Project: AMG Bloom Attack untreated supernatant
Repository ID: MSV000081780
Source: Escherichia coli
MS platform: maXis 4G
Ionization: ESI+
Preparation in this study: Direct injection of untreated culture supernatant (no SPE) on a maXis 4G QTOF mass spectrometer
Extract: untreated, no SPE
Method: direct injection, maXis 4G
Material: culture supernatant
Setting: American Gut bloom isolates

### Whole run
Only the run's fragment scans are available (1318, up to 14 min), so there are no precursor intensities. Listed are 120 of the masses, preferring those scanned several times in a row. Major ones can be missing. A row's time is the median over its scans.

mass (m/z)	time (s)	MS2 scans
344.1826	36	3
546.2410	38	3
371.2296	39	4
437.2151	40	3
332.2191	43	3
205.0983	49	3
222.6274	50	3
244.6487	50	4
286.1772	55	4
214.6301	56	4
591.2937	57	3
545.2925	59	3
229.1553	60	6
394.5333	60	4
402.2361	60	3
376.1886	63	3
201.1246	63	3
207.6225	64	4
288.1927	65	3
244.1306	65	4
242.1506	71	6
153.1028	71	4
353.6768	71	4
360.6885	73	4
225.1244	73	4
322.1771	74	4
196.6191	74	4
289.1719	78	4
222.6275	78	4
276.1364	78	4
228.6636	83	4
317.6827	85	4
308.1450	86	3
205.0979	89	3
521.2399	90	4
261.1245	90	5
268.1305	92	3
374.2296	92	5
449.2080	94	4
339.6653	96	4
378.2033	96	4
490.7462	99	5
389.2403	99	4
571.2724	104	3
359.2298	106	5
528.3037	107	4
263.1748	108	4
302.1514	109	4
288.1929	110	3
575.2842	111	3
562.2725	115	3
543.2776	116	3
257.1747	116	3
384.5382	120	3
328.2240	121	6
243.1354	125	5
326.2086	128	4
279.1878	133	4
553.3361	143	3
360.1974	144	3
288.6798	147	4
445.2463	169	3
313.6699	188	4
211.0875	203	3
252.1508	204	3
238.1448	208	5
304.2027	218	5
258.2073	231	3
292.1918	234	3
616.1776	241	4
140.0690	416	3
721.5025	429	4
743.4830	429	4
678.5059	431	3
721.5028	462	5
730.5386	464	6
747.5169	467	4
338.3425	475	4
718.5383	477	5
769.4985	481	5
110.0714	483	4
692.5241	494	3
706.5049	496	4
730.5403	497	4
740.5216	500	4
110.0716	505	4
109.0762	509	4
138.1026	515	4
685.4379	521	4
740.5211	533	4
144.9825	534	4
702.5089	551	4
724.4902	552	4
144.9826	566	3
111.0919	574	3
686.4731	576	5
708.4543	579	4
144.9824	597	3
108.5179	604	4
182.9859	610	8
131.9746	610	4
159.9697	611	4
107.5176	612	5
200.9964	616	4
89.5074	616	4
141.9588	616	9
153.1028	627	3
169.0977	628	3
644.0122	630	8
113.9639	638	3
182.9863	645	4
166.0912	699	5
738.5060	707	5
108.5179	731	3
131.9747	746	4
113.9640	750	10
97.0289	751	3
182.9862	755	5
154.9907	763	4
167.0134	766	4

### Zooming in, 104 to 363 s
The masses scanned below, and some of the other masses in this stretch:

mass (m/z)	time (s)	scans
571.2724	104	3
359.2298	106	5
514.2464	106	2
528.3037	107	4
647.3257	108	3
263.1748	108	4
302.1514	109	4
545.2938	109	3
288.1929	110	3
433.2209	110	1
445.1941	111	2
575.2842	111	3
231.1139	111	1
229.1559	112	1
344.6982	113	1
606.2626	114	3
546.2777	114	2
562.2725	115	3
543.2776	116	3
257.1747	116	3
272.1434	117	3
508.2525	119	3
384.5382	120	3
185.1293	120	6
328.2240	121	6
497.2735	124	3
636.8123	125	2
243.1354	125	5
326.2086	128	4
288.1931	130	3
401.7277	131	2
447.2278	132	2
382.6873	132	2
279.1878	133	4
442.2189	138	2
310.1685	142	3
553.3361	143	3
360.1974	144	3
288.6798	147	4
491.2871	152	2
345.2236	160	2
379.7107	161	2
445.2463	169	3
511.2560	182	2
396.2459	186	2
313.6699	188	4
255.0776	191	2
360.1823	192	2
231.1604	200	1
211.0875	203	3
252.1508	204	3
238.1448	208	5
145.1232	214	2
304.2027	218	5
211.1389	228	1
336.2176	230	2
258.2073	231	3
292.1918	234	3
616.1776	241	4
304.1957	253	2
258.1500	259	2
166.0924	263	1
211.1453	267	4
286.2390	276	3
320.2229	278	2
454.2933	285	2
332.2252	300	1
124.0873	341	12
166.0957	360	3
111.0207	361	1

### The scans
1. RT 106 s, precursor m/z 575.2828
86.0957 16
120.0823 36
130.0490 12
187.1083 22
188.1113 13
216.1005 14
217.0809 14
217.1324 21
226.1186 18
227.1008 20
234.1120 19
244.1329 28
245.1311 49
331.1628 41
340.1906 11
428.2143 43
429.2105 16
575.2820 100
Tentatively NC(=O)CCC(NC(=O)C1CCCN1C(=O)C1CCCN1C(=O)C(N)Cc1ccccc1)C(=O)NC(CO)C(=O)O or a related isomer (C27H38N6O8, [M+H]+). Class: Polypeptides.
Peak assignments: 86.0957 = C5H12N+; 187.1083 = C8H15N2O3+; 226.1186 = C10H16N3O3+; 234.1120 = C13H16NO3+; 244.1329 = C15H18NO2+; 245.1311 = C19H17+; 340.1906 = C21H26NO3+; 428.2143 = C18H30N5O7+ loss of C9H9NO; 429.2105 = C17H29N6O7+ loss of C10H10O

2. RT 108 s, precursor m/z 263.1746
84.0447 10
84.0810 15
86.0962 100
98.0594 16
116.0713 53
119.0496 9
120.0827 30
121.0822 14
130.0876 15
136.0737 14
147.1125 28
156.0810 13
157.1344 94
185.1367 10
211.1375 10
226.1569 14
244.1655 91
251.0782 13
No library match. No confident formula. Low-mass fragments fit 157.1344 C8H17N2O+, 147.1125 C6H15N2O2+, 116.0713 C5H10NO2+, 86.0962 C5H12N+, 84.0810 C5H10N+, 84.0447 C4H6NO+.

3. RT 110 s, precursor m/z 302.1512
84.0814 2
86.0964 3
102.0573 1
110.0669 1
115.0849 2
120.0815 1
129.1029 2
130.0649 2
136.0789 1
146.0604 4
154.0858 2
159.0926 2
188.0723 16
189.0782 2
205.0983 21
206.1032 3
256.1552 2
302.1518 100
Tentatively prolyltryptophan, O=C(O)C(Cc1c[nH]c2ccccc12)NC(=O)C1CCCN1 or a related isomer (C16H19N3O3, [M+H]+). Class: Carboxylic acids and derivatives.
Peak assignments: 84.0814 = C5H10N+; 86.0964 = C5H12N+; 120.0815 = C8H10N+ loss of C8H10N2O3; 129.1029 = C6H13N2O+ loss of C10H7NO2; 130.0649 = C9H8N+ loss of C7H12N2O3; 146.0604 = C9H8NO+ loss of C7H12N2O2; 154.0858 = C8H12NO2+ loss of C8H8N2O; 159.0926 = C10H11N2+ loss of C6H9NO3; 205.0983 = C11H13N2O2+ loss of C5H7NO; 302.1518 = precursor

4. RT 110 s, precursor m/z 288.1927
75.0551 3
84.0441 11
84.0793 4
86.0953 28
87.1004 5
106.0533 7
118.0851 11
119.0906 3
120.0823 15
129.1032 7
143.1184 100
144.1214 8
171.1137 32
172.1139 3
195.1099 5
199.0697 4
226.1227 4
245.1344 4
C13H26N3O4+; most likely C13H25N3O4 as [M+H]+. No structure assigned. This scan alone may not settle the call.
Ranked candidates for C13H25N3O4 [M+H]+: Gly-Leu-Val, CC(C)CC(NC(=O)CN)C(=O)NC(C(=O)O)C(C)C (0.13); Gly-Ile-Val, CCC(C)C(NC(=O)CN)C(=O)NC(C(=O)O)C(C)C (0.08); other (0.79)
Peak assignments: 84.0441 = C4H6NO+; 129.1032 = C6H13N2O+ loss of C7H13NO3; 143.1184 = C7H15N2O+ loss of C6H11NO3; 171.1137 = C8H15N2O2+ loss of C5H11NO2

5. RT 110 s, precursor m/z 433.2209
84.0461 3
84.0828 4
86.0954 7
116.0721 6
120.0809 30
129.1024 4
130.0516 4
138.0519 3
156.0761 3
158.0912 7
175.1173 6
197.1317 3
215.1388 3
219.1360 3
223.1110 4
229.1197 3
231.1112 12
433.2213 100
C20H29N6O5+; most likely C20H28N6O5 as [M+H]+. No structure assigned.
Ranked candidates: PyroGlu-Phe-Arg, NC(N)=NCCCC(NC(=O)C(Cc1ccccc1)NC(=O)C1CCC(=O)N1)C(=O)O as [M+H]+ (0.50); Glu-Phe-Arg, NC(N)=NCCCC(NC(=O)C(Cc1ccccc1)NC(=O)C(N)CCC(=O)O)C(=O)O as [M+H-H2O]+ (0.07); other (0.43)
Peak assignments: 120.0809 = C8H10N+; 129.1024 = C6H13N2O+; 130.0516 = C8H6N2+•; 156.0761 = C6H10N3O2+; 197.1317 = C15H17+; 215.1388 = C10H19N2O3+; 219.1360 = C10H15N6+; 223.1110 = C16H15O+; 433.2213 = precursor

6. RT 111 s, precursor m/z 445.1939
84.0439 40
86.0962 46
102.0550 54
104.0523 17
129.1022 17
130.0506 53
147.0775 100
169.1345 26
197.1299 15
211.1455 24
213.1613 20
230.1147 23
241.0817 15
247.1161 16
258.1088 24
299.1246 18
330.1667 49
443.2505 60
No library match. No confident formula. Low-mass fragments fit 169.1345 C9H17N2O+, 130.0506 C5H8NO3+, 102.0550 C4H8NO2+, 86.0962 C5H12N+, 84.0439 C4H6NO+.

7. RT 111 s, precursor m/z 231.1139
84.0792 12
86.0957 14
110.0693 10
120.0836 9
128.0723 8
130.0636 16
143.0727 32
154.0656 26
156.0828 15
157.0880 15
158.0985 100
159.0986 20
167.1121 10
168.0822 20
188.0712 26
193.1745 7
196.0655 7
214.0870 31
Ion formula probably C13H15N2O2+. Possibly formed in the source.

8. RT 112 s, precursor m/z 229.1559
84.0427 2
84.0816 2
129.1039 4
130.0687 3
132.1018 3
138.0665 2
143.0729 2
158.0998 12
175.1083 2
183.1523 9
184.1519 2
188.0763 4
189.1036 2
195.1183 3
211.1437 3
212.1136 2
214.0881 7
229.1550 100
Ion formula probably C11H21N2O3+. This scan alone may not settle the call.

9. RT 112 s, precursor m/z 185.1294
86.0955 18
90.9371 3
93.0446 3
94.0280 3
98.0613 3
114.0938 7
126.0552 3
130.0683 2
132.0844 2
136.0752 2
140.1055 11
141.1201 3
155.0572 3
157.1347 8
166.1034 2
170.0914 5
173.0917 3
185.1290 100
C9H17N2O2+; most likely C9H16N2O2 as [M+H]+. No structure assigned.

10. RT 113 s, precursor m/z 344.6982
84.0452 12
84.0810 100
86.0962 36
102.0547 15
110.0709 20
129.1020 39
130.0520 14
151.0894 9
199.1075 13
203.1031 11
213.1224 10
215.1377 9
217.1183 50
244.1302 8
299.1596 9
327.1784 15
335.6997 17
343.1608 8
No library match. No confident formula. Low-mass fragments fit 110.0709 C5H8N3+, 102.0547 C4H8NO2+, 86.0962 C5H12N+, 84.0810 C5H10N+, 84.0452 C4H6NO+.

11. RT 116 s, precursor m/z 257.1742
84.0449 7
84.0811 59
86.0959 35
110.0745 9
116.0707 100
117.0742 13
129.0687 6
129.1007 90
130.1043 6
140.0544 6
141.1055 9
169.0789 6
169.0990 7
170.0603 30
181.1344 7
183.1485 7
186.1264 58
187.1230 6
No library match. No confident formula. Low-mass fragments fit 86.0959 C5H12N+, 84.0811 C5H10N+.

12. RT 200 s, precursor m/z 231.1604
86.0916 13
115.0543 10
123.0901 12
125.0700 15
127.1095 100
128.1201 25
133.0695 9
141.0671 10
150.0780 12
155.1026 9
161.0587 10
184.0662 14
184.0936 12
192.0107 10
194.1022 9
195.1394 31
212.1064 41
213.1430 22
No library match. No confident formula. Precursor loses 2 H2O to 195.1394.

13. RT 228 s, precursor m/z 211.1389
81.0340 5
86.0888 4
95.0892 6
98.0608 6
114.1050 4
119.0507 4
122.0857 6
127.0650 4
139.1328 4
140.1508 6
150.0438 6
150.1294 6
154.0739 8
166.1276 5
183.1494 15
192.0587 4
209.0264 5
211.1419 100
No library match. No confident formula.

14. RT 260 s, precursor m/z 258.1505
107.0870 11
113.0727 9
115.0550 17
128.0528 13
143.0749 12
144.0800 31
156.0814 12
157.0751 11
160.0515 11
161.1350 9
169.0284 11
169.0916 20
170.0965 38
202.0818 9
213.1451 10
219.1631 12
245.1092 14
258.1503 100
C16H20NO2+; most likely C16H19NO2 as [M+H]+. No structure assigned.

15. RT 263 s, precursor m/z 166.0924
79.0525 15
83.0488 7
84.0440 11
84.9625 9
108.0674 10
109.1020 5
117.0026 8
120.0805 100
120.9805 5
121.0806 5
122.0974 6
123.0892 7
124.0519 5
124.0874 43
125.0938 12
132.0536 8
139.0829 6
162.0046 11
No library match. No confident formula.

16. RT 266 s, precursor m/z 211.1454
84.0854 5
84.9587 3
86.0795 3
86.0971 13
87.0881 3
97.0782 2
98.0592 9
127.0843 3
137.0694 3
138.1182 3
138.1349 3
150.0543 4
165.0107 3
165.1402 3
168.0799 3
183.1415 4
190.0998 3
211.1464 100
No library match. No confident formula. Precursor loses CH2O2 to 165.1402. Low-mass fragments fit 86.0971 C5H12N+.

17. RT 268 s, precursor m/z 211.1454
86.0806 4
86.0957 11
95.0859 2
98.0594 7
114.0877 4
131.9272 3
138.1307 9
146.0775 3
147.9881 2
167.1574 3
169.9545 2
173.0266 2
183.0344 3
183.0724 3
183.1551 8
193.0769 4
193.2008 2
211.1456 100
Tentatively Cyclo(proline-leucine), CC(C)CC1NC(=O)C2CCCN2C1=O or a related isomer (C11H18N2O2, [M+H]+).

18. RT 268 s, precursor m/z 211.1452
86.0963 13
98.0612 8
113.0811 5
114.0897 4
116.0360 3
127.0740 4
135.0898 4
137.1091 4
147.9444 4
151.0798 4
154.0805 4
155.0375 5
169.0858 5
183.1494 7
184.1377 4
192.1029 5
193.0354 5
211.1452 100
Ion formula probably C11H19N2O2+.

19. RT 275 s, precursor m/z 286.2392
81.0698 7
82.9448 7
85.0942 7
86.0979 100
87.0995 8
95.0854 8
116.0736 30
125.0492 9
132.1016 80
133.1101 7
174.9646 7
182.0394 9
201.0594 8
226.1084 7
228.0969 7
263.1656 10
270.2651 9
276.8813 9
The ion is C16H32NO3+.

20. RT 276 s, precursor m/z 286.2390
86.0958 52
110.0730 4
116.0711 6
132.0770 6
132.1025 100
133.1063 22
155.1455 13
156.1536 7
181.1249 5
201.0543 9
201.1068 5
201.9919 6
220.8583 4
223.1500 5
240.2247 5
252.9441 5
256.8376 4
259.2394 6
C16H32NO3+; most likely C16H31NO3 as [M+H]+. No structure assigned. Class: Carboxylic acids and derivatives. This scan alone may not settle the call.
Ranked candidates for C16H31NO3 [M+H]+: Leu-C10:0, CCCCCCCCCC(=O)NC(CC(C)C)C(=O)O (0.28); 2-(decanoylamino)hexanoic acid, CCCCCCCCCC(=O)NC(CCCC)C(=O)O (0.16); 2-(decanoylamino)-3-methylpentanoic acid, CCCCCCCCCC(=O)NC(C(=O)O)C(C)CC (in silico) (0.03); other (0.53)
Peak assignments: 86.0958 = C5H12N+; 116.0711 = C5H10NO2+ loss of C11H22O; 132.1025 = C6H14NO2+ loss of C10H18O

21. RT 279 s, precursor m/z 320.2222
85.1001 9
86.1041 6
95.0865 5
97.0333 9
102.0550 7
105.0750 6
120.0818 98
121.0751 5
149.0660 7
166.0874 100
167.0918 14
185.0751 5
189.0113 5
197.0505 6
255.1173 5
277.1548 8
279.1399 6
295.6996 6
C19H30NO3+; most likely C19H29NO3 as [M+H]+. No structure assigned. This scan alone may not settle the call.
Ranked candidates for C19H29NO3 [M+H]+: Phe-C10:0, CCCCCCCCCC(=O)NC(Cc1ccccc1)C(=O)O (0.11); other (0.89)
Peak assignments: 95.0865 = C7H11+; 102.0550 = C4H8NO2+; 120.0818 = C8H10N+; 166.0874 = C9H12NO2+ loss of C10H18O

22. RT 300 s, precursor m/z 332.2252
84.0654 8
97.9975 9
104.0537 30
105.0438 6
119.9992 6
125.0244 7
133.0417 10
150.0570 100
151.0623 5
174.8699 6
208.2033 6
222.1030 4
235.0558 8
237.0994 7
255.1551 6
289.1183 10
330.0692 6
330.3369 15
Ion formula probably C17H34NO3S+.

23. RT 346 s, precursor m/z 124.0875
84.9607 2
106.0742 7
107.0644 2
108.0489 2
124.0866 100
C6H10N3+; most likely C6H9N3 as [M+H]+. No structure assigned.

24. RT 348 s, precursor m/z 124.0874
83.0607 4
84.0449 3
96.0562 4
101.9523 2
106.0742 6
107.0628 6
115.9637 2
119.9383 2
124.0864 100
The ion is C6H10N3+. This scan alone may not settle the call.

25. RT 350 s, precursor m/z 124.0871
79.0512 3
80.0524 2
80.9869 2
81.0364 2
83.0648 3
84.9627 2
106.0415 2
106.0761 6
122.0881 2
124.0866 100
The ion is C6H10N3+. This scan alone may not settle the call.

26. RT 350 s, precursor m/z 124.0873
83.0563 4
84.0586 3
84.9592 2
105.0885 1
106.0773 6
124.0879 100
C6H10N3+; most likely C6H9N3 as [M+H]+. No structure assigned.

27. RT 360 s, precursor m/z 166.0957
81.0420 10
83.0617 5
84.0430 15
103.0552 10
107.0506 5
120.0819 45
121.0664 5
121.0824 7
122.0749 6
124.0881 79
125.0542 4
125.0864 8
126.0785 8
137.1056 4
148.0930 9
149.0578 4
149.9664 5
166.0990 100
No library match. No confident formula.

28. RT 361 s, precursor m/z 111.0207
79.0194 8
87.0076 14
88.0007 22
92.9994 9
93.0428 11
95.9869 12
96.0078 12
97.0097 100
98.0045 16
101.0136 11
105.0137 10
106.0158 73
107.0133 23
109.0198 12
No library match. No confident formula. Low-mass fragments fit 96.0078 C4H2NO2+.

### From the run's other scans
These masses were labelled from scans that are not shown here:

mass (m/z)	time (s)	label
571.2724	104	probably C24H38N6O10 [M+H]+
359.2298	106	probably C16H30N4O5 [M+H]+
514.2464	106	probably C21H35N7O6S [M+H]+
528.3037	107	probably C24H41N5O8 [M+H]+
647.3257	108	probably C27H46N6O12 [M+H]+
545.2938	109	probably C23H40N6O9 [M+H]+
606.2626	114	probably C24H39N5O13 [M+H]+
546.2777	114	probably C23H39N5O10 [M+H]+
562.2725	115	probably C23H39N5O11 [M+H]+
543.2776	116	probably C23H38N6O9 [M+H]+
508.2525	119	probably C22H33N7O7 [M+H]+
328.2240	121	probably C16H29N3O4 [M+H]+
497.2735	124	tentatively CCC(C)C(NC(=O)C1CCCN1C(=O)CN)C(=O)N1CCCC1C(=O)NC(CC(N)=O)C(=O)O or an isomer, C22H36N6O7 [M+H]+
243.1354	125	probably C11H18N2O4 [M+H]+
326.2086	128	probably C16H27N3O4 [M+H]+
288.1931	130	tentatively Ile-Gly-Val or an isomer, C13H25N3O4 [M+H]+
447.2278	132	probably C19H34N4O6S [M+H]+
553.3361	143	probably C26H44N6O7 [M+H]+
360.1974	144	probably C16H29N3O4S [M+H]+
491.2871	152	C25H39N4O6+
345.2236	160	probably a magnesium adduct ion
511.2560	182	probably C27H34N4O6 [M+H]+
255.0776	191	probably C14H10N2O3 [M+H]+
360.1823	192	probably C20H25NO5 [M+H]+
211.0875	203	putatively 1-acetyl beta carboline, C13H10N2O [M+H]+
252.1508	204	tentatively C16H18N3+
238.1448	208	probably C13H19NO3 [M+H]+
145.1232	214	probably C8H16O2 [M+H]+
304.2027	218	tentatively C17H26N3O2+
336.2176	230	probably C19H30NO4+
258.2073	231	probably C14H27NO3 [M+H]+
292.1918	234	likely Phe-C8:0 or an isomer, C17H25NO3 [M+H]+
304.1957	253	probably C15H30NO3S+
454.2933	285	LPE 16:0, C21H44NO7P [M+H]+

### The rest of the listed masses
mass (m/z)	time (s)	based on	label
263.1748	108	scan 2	unknown
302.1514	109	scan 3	tentatively prolyltryptophan or an isomer, C16H19N3O3 [M+H]+
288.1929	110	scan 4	probably C13H25N3O4 [M+H]+
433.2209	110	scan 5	probably C20H28N6O5 [M+H]+
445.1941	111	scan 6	unknown
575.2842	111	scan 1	tentatively NC(=O)CCC(NC(=O)C1CCCN1C(=O)C1CCCN1C(=O)C(N)Cc1ccccc1)C(=O)NC(CO)C(=O)O or an isomer, C27H38N6O8 [M+H]+
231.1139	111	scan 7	tentatively C13H15N2O2+
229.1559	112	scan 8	tentatively C11H21N2O3+
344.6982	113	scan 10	unknown
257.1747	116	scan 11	unknown
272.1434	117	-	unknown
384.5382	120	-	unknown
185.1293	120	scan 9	probably C9H16N2O2 [M+H]+
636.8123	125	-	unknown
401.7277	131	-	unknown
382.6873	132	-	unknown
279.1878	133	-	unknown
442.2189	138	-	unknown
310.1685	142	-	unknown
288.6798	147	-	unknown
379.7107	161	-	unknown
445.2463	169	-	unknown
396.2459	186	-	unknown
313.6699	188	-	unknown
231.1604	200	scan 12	unknown
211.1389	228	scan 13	unknown
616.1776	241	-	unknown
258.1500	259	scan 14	probably C16H19NO2 [M+H]+
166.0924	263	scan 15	unknown
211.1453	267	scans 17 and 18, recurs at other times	tentatively Cyclo(proline-leucine) or an isomer, C11H18N2O2 [M+H]+ (perhaps background, or a peak's tail)
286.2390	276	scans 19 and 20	probably C16H31NO3 [M+H]+
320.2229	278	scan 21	probably C19H29NO3 [M+H]+
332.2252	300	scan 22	tentatively C17H34NO3S+
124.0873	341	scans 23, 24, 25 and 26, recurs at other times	probably C6H9N3 [M+H]+ (perhaps background, or a peak's tail)
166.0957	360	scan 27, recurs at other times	unknown (perhaps background, or a peak's tail)
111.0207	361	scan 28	unknown